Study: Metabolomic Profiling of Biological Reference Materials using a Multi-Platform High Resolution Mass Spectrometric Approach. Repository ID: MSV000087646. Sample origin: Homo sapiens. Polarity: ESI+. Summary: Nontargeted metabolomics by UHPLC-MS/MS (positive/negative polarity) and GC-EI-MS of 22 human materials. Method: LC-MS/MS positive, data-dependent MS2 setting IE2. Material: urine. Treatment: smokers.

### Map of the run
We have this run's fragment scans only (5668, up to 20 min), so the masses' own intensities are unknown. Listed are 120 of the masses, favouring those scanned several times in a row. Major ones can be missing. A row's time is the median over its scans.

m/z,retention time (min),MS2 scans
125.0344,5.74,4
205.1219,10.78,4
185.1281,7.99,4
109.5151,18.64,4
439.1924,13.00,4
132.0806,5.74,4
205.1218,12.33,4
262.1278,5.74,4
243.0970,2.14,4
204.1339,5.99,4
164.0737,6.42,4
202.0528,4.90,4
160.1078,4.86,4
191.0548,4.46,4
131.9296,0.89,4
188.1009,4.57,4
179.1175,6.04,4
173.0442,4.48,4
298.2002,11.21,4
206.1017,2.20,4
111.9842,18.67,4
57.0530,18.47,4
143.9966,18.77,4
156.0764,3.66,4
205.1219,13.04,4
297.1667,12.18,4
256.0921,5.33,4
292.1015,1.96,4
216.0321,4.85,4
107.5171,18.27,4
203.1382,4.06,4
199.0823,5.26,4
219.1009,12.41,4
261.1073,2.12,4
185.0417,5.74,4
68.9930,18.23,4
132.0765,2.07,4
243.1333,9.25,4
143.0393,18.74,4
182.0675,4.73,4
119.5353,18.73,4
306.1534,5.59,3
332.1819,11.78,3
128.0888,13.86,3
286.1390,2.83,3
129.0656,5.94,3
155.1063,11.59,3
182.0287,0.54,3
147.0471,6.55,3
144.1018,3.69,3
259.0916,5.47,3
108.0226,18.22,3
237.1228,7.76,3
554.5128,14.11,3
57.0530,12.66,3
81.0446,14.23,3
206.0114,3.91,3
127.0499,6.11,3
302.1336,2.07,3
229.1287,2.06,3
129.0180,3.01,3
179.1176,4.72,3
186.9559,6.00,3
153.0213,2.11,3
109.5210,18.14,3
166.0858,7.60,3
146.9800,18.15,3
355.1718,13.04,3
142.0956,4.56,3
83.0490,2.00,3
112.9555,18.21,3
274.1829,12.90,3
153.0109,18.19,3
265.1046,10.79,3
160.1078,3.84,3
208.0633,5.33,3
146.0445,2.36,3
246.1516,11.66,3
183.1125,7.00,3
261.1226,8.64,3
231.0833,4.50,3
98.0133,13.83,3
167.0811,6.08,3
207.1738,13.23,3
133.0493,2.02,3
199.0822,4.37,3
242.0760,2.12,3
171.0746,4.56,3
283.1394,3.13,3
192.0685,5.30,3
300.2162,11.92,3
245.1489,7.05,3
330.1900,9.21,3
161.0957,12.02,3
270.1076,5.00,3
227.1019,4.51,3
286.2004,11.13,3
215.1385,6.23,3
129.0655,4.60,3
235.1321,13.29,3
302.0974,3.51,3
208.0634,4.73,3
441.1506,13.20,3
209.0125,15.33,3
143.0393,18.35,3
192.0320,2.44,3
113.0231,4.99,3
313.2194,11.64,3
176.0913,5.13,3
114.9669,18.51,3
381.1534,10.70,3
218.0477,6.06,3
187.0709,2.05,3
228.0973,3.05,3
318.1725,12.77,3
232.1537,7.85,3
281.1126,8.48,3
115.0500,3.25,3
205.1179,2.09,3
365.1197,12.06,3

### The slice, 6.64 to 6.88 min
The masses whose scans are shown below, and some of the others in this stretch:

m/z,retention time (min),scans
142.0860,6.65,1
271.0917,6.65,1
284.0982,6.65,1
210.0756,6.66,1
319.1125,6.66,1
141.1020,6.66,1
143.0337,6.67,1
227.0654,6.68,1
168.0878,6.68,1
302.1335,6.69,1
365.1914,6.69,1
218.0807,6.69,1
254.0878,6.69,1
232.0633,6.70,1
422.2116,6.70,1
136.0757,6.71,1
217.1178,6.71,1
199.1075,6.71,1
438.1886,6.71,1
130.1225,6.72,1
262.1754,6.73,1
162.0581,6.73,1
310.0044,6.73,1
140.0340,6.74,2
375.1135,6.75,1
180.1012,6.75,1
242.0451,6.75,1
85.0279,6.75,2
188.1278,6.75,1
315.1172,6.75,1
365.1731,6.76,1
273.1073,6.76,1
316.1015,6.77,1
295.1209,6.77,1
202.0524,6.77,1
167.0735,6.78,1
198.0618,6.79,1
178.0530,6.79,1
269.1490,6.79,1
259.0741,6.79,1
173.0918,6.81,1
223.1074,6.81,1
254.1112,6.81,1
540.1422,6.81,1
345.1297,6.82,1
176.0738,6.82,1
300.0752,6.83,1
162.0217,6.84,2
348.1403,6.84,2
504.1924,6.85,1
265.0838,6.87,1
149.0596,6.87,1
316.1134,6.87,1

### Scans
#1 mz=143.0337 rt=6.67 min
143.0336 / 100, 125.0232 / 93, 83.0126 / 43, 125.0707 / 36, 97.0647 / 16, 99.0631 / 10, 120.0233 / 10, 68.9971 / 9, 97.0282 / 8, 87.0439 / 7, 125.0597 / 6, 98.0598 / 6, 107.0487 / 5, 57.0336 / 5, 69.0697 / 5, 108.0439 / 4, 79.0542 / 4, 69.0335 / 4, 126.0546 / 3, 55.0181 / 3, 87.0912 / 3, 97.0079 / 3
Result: C6H7O4+; most likely C6H6O4 as [M+H]+. No structure assigned.
Annotated peaks: 143.0336 precursor; 125.0232 C6H5O3+ (loss of H2O); 97.0282 C5H5O2+ (loss of CH2O2); 87.0439 C4H7O2+ (loss of C2O2); 83.0126 C4H3O2+ (loss of C2H4O2); 68.9971 C3HO2+ (loss of C3H6O2); 57.0336 C3H5O+ (loss of C3H2O3)

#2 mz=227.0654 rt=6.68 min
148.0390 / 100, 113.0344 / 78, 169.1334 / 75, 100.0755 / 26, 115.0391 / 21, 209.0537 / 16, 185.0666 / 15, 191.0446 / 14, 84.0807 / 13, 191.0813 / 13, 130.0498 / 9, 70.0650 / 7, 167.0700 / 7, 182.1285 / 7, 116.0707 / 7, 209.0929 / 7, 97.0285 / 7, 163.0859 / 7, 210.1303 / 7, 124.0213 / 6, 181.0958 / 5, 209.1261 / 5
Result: Ion formula probably C9H11N2O5+.
Annotated peaks: 191.0446 C9H7N2O3+ (loss of 2 H2O); 148.0390 C8H6NO2+ (loss of CH5NO3); 130.0498 C5H8NO3+ (loss of C4H3NO2); 113.0344 C4H5N2O2+ (loss of C5H6O3); 97.0285 C5H5O2+ (loss of C4H6N2O3); 70.0650 C4H8N+ (loss of C5H3NO5)

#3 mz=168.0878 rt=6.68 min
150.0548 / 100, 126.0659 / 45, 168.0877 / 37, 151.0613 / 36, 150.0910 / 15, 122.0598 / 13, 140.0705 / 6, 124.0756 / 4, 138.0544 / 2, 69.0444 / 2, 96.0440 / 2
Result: Ion formula probably C6H10N5O+. This spectrum alone may not be enough to confirm it.

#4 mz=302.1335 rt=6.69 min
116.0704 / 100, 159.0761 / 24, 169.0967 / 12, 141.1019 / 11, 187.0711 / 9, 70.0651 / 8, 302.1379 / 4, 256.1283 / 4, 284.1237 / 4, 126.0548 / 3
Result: C12H20N3O6+; most likely C12H19N3O6 as [M+H]+. No structure assigned.
Ranked candidates for C12H19N3O6 [M+H]+: Asp-Ala-Pro, CC(NC(=O)C(N)CC(=O)O)C(=O)N1CCCC1C(=O)O (29%); Ala-Asp-Pro, CC(N)C(=O)NC(CC(=O)O)C(=O)N1CCCC1C(=O)O (5%); not listed (66%)
Annotated peaks: 187.0711 C7H11N2O4+ (loss of C5H9NO2); 169.0967 C8H13N2O2+ (loss of C4H7NO4); 159.0761 C6H11N2O3+ (loss of C6H9NO3); 141.1019 C7H13N2O+ (loss of C5H7NO5); 116.0704 C5H10NO2+ (loss of C7H10N2O4); 70.0651 C4H8N+

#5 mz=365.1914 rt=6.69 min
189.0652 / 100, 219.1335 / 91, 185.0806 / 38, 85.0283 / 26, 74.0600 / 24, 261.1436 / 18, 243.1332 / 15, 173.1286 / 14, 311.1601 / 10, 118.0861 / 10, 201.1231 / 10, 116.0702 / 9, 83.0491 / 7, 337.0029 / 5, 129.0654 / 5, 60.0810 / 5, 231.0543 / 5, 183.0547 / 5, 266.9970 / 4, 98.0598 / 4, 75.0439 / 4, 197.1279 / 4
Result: Ion formula probably C15H29N2O8+. This scan alone may not settle the call.
Annotated peaks: 311.1601 C15H23N2O5+ (loss of 3 H2O); 261.1436 C11H21N2O5+ (loss of C4H8O3); 243.1332 C11H19N2O4+ (loss of C4H10O4); 219.1335 C9H19N2O4+ (loss of C6H10O4); 201.1231 C9H17N2O3+ (loss of C6H12O5); 189.0652 C10H9N2O2+; 185.0806 C9H13O4+ (loss of C6H16N2O4); 183.0547 C11H7N2O+; 173.1286 C8H17N2O2+ (loss of C7H12O6); 129.0654 C5H9N2O2+; 118.0861 C5H12NO2+; 116.0702 C5H10NO2+; 98.0598 C5H8NO+; 85.0283 C4H5O2+; 83.0491 C5H7O+; 74.0600 C3H8NO+; 60.0810 C3H10N+

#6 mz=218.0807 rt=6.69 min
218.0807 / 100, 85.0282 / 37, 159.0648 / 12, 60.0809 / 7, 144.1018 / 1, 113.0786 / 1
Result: Ion formula probably C12H12NO3+.
Annotated peaks: 218.0807 precursor; 85.0282 C4H5O2+ (loss of C8H7NO)

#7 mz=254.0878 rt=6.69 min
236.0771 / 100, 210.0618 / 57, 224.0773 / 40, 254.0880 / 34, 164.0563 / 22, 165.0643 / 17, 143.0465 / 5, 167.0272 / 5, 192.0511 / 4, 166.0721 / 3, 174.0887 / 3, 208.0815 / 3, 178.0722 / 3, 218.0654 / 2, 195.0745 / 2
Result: C9H12N5O4+; most likely C9H11N5O4 as [M+H]+. No structure assigned.
Ranked candidates for C9H11N5O4 [M+H]+: Hydroxysepiapterin, Nc1nc(=O)c2c([nH]1)NCC(C(=O)C(O)CO)=N2 (36%); 2-amino-6-(1,1,2-trihydroxypropyl)-3H-pteridin-4-one, CC(O)C(O)(O)c1cnc2nc(N)[nH]c(=O)c2n1 (3%); not listed (61%)
Annotated peaks: 254.0880 precursor; 236.0771 C9H10N5O3+ (loss of H2O); 224.0773 C8H10N5O3+ (loss of CH2O); 210.0618 C7H8N5O3+ (loss of C2H4O); 192.0511 C7H6N5O2+ (loss of C2H6O2); 165.0643 C6H7N5O+•; 164.0563 C6H6N5O+ (loss of C3H6O3)

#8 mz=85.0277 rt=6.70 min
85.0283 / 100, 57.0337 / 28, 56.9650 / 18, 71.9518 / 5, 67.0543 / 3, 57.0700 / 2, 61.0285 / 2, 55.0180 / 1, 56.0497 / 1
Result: C4H5O2+; most likely C4H4O2 as [M+H]+. No structure assigned.
Annotated peaks: 85.0283 precursor; 57.0337 C3H5O+ (loss of CO)

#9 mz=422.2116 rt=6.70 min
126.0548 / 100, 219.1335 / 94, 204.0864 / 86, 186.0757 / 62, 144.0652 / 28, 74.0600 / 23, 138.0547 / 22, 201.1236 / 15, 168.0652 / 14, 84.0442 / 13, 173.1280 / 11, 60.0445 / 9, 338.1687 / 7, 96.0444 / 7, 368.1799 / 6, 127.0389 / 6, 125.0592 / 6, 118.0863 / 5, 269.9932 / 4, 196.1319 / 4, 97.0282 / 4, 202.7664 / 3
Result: C17H32N3O9+; most likely C17H31N3O9 as [M+H]+. No structure assigned.
Ranked candidates for C17H31N3O9 [M+H]+: CC(=O)NC1C(OC(C)C(N)C(=O)NC(C(=O)O)C(C)C)OC(CO)C(O)C1O (in silico) (17%); not listed (83%)
Annotated peaks: 368.1799 C17H26N3O6+ (loss of 3 H2O); 219.1335 C9H19N2O4+; 204.0864 C8H14NO5+; 201.1236 C9H17N2O3+; 186.0757 C8H12NO4+; 173.1280 C8H17N2O2+; 168.0652 C8H10NO3+; 144.0652 C6H10NO3+; 138.0547 C7H8NO2+; 127.0389 C6H7O3+; 126.0548 C6H8NO2+; 125.0592 C7H9O2+; 118.0863 C5H12NO2+; 96.0444 C5H6NO+; 84.0442 C4H6NO+; 74.0600 C3H8NO+; 60.0445 C2H6NO+

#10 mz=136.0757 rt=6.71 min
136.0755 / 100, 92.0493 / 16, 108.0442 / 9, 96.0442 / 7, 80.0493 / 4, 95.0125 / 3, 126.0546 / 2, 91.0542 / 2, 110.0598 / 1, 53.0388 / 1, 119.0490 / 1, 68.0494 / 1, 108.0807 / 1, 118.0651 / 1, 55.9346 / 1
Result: Ion formula probably C8H10NO+.
Annotated peaks: 136.0755 precursor; 119.0490 C8H7O+ (loss of NH3); 110.0598 C6H8NO+ (loss of C2H2); 108.0807 C7H10N+ (loss of CO); 108.0442 C6H6NO+ (loss of C2H4); 96.0442 C5H6NO+ (loss of C3H4); 92.0493 C6H6N+ (loss of C2H4O); 91.0542 C7H7+ (loss of CH3NO); 80.0493 C5H6N+ (loss of C3H4O); 68.0494 C4H6N+ (loss of C4H4O); 53.0388 C4H5+ (loss of C4H5NO)

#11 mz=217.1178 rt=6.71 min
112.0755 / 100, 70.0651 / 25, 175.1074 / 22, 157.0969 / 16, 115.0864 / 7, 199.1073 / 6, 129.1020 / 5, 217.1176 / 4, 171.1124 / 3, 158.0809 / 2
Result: Neutral formula C9H16N2O4 ([M+H]+); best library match 2,5-Bis(acetylamino)pentanoic acid, SMILES CC(=O)NCCCC(NC(C)=O)C(=O)O.
Annotated peaks: 217.1176 precursor; 199.1073 C9H15N2O3+ (loss of H2O); 175.1074 C7H15N2O3+ (loss of C2H2O); 171.1124 C8H15N2O2+ (loss of CH2O2); 158.0809 C7H12NO3+ (loss of C2H5NO); 157.0969 C7H13N2O2+ (loss of C2H4O2); 129.1020 C6H13N2O+ (loss of C3H4O3); 115.0864 C5H11N2O+ (loss of C4H6O3); 112.0755 C6H10NO+ (loss of C3H7NO3); 70.0651 C4H8N+ (loss of C5H9NO4)

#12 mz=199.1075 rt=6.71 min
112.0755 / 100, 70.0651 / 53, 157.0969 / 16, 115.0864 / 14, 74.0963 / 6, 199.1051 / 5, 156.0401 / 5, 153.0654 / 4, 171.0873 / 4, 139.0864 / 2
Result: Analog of 2,5-Bis(acetylamino)pentanoic acid (CC(=O)NCCCC(NC(C)=O)C(=O)O); mass difference -18.0106, -H2O. 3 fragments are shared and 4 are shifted. Ion formula C9H15N2O3+. The link is tentative.
Annotated peaks: 199.1051 precursor; 157.0969 C7H13N2O2+ (loss of C2H2O); 153.0654 C7H9N2O2+ (loss of C2H6O); 139.0864 C7H11N2O+ (loss of C2H4O2); 115.0864 C5H11N2O+ (loss of C4H4O2); 112.0755 C6H10NO+ (loss of C3H5NO2); 70.0651 C4H8N+ (loss of C5H7NO3)

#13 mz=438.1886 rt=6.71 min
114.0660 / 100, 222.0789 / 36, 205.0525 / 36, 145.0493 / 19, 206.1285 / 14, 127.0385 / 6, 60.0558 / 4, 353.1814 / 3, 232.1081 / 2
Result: By mass alone: 145.0493 C6H9O4+, 127.0385 C6H7O3+, 114.0660 C4H8N3O+.

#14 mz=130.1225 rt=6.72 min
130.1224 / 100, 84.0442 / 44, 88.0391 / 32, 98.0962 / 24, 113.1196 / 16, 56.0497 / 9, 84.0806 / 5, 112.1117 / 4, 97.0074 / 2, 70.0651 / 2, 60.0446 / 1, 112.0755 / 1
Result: C7H16NO+; most likely C7H15NO as [M+H]+. No structure assigned.

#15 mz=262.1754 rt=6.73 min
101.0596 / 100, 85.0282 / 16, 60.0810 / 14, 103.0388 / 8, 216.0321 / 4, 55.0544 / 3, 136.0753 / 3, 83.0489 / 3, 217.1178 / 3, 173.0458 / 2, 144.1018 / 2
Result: Ion formula probably C11H24N3O4+. This ion alone may not settle the call.
Annotated peaks: 103.0388 C4H7O3+ (loss of C7H17N3O); 101.0596 C5H9O2+ (loss of C6H15N3O2); 85.0282 C4H5O2+ (loss of C7H19N3O2); 60.0810 C3H10N+

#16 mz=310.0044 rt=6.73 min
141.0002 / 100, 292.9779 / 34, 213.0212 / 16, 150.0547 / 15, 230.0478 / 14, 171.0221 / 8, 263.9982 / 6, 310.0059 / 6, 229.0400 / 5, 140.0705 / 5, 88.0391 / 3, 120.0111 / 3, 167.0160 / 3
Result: Candidate ion formulas, none certain: C9H12NO7S2+ 0.51; C12H9ClN3O3S+ 0.32. If right, neutral C9H11NO7S2, [M+H]+. Under C9H12NO7S2+: peaks explained: 292.9779 C9H9O7S2+, 263.9982 C8H10NO5S2+, 230.0478 C9H12NO4S+, 213.0212 C9H9O4S+, 150.0547 C8H8NO2+, 141.0002 C6H5O2S+, 140.0705 C7H10NO2+. Mass differences fit NH3 to 292.9779, SO3 to 230.0478.

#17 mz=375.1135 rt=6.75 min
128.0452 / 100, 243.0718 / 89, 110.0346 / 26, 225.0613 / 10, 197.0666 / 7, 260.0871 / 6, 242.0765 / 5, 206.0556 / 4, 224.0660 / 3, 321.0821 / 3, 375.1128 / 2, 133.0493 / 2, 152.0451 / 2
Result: Likely Nc1c(C(=O)NC(CC(=O)O)C(=O)O)ncn1C1OC(CO)C(O)C1O (C13H18N4O9, [M+H]+). Likely class: Purine nucleosides.
Ranked candidates for C13H18N4O9 [M+H]+: Nc1c(C(=O)NC(CC(=O)O)C(=O)O)ncn1C1OC(CO)C(O)C1O (74%); not listed (26%)
Annotated peaks: 375.1128 precursor; 260.0871 C9H14N3O6+ (loss of C4H5NO3); 243.0718 C8H11N4O5+ (loss of C5H8O4); 242.0765 C9H12N3O5+ (loss of C4H7NO4); 225.0613 C8H9N4O4+ (loss of C5H10O5); 206.0556 C9H8N3O3+ (loss of C4H11NO6); 197.0666 C7H9N4O3+ (loss of C6H10O6); 128.0452 C4H6N3O2+; 110.0346 C4H4N3O+

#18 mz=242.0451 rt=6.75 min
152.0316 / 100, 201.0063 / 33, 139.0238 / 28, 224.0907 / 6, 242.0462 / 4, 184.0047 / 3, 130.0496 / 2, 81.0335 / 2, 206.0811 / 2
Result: C8H13NNaO4S+; most likely C8H13NO4S as [M+Na]+. No structure assigned. Likely class: Carboxylic acids and derivatives.
Ranked candidates for C8H13NO4S [M+Na]+: N-acetylalliin, C=CCS(=O)CC(NC(C)=O)C(=O)O (12%); not listed (88%)
Annotated peaks: 242.0462 precursor; 152.0316 C5H7NNaO3+ (loss of C3H6OS)

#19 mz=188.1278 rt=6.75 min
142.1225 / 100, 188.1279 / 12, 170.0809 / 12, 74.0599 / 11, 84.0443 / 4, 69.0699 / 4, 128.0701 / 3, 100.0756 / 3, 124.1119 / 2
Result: Likely 4-methyl-2-(2-oxopropylamino)pentanoic acid, CC(=O)CNC(CC(C)C)C(=O)O or a close isomer (C9H17NO3, [M+H]+). Likely class: Carboxylic acids and derivatives.
Annotated peaks: 188.1279 precursor; 142.1225 C8H16NO+ (loss of CH2O2); 74.0599 C3H8NO+ (loss of C6H10O2)

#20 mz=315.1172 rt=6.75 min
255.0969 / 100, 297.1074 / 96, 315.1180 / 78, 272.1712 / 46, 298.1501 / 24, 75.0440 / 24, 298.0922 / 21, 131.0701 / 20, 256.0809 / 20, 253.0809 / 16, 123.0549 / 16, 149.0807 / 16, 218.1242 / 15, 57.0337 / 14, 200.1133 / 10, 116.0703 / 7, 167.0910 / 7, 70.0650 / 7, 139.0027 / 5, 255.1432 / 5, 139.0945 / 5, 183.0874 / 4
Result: Mass differences fit H2O to 297.1074, C2H4O2 to 255.0969. By mass alone: 149.0807 C6H13O4+, 131.0701 C6H11O3+, 123.0549 C6H7N2O+, 116.0703 C5H10NO2+, 75.0440 C3H7O2+, 70.0650 C4H8N+, 57.0337 C3H5O+.

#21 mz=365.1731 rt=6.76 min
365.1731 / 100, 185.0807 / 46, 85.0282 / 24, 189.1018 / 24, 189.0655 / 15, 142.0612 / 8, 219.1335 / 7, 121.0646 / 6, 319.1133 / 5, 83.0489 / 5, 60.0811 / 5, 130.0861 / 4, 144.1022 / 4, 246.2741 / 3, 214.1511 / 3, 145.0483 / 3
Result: Ion formula probably C15H29N2O6S+. This scan alone may not settle the call.
Annotated peaks: 365.1731 precursor; 219.1335 C9H19N2O4+ (loss of C6H10O2S); 189.1018 C11H13N2O+; 189.0655 C10H9N2O2+; 185.0807 C9H13O4+ (loss of C6H16N2O2S); 144.1022 C7H14NO2+; 130.0861 C6H12NO2+; 121.0646 C8H9O+; 85.0282 C4H5O2+; 83.0489 C5H7O+; 60.0811 C3H10N+

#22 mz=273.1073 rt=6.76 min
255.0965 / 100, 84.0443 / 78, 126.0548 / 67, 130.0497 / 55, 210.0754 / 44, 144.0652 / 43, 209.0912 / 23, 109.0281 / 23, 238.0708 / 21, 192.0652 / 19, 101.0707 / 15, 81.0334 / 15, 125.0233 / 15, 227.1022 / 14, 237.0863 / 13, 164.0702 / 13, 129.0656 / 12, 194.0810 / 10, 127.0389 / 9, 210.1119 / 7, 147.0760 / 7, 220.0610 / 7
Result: C11H17N2O6+; most likely C11H16N2O6 as [M+H]+. No structure assigned. Likely class: Carboxylic acids and derivatives.
Annotated peaks: 255.0965 C11H15N2O5+ (loss of H2O); 238.0708 C11H12NO5+ (loss of H2O + NH3); 237.0863 C11H13N2O4+ (loss of 2 H2O); 227.1022 C10H15N2O4+ (loss of CH2O2); 220.0610 C11H10NO4+ (loss of 2 H2O + NH3); 210.0754 C10H12NO4+ (loss of CH5NO2); 209.0912 C10H13N2O3+ (loss of CH2O2 + H2O); 194.0810 C10H12NO3+ (loss of CH5NO3); 192.0652 C10H10NO3+; 164.0702 C9H10NO2+ (loss of C2H7NO4); 147.0760 C5H11N2O3+ (loss of C6H6O3); 144.0652 C6H10NO3+ (loss of C5H7NO3); 130.0497 C5H8NO3+ (loss of C6H9NO3); 129.0656 C5H9N2O2+ (loss of C6H8O4); 127.0389 C6H7O3+ (loss of C5H10N2O3); 126.0548 C6H8NO2+ (loss of C5H9NO4); 125.0233 C6H5O3+ (loss of C5H12N2O3); 109.0281 C6H5O2+ (loss of C5H12N2O4); 101.0707 C4H9N2O+ (loss of C7H8O5); 84.0443 C4H6NO+ (loss of C7H11NO5); 81.0334 C5H5O+ (loss of C6H12N2O5)

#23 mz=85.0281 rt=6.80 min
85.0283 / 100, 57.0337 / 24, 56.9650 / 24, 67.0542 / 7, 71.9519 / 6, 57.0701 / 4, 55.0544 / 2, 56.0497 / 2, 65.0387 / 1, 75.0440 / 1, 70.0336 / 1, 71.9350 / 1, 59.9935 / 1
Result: C4H5O2+; most likely C4H4O2 as [M+H]+. No structure assigned.

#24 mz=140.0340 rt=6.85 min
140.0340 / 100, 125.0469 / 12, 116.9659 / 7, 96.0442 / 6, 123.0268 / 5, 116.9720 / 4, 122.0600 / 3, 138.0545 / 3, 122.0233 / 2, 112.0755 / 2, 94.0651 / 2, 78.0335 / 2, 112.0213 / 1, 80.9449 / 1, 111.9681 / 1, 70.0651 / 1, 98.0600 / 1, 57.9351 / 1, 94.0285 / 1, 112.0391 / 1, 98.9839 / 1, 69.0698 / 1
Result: C6H6NO3+; most likely C6H5NO3 as [M+H]+. No structure assigned.

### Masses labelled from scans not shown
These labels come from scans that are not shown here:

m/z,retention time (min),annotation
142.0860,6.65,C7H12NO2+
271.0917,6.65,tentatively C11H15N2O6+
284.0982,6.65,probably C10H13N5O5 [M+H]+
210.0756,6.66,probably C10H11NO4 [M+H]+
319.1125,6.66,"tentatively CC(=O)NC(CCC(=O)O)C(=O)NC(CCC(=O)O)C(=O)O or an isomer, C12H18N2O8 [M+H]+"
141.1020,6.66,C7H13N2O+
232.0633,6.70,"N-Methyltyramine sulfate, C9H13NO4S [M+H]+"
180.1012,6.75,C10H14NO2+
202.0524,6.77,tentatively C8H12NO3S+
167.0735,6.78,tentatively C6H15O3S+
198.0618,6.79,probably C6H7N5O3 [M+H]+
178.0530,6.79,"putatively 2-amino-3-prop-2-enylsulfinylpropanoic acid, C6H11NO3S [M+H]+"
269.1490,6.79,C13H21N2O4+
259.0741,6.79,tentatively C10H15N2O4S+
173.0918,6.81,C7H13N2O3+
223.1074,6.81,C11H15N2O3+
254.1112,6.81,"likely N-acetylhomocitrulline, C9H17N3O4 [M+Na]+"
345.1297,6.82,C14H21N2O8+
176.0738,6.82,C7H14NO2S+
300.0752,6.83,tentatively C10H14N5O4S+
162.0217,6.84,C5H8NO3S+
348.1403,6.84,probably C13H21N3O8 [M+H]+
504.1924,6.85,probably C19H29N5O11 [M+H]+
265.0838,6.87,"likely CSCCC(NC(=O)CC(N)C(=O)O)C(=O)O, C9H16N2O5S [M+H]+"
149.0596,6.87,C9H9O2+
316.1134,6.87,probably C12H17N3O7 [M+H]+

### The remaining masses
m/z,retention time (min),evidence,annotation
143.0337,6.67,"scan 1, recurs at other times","probably C6H6O4 [M+H]+ (perhaps background, or a peak's tail)"
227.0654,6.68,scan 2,tentatively C9H11N2O5+
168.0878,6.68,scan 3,tentatively C6H10N5O+
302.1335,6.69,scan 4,probably C12H19N3O6 [M+H]+
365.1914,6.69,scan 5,tentatively C15H29N2O8+
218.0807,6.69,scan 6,tentatively C12H12NO3+
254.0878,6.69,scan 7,probably C9H11N5O4 [M+H]+
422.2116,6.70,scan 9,probably C17H31N3O9 [M+H]+
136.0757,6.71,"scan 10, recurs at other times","tentatively C8H10NO+ (perhaps background, or a peak's tail)"
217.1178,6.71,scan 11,"putatively 2,5-Bis(acetylamino)pentanoic acid, C9H16N2O4 [M+H]+"
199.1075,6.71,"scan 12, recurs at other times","C9H15N2O3+ (perhaps background, or a peak's tail)"
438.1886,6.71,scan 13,not assigned
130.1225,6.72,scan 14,probably C7H15NO [M+H]+
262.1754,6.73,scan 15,tentatively C11H24N3O4+
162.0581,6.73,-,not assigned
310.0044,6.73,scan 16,not assigned
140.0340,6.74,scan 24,probably C6H5NO3 [M+H]+
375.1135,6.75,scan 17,"likely Nc1c(C(=O)NC(CC(=O)O)C(=O)O)ncn1C1OC(CO)C(O)C1O, C13H18N4O9 [M+H]+"
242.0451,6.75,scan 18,probably C8H13NO4S [M+Na]+
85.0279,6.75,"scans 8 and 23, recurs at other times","probably C4H4O2 [M+H]+ (perhaps background, or a peak's tail)"
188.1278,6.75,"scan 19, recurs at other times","likely 4-methyl-2-(2-oxopropylamino)pentanoic acid or an isomer, C9H17NO3 [M+H]+ (perhaps background, or a peak's tail)"
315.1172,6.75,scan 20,not assigned
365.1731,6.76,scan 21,tentatively C15H29N2O6S+
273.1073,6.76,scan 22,probably C11H16N2O6 [M+H]+
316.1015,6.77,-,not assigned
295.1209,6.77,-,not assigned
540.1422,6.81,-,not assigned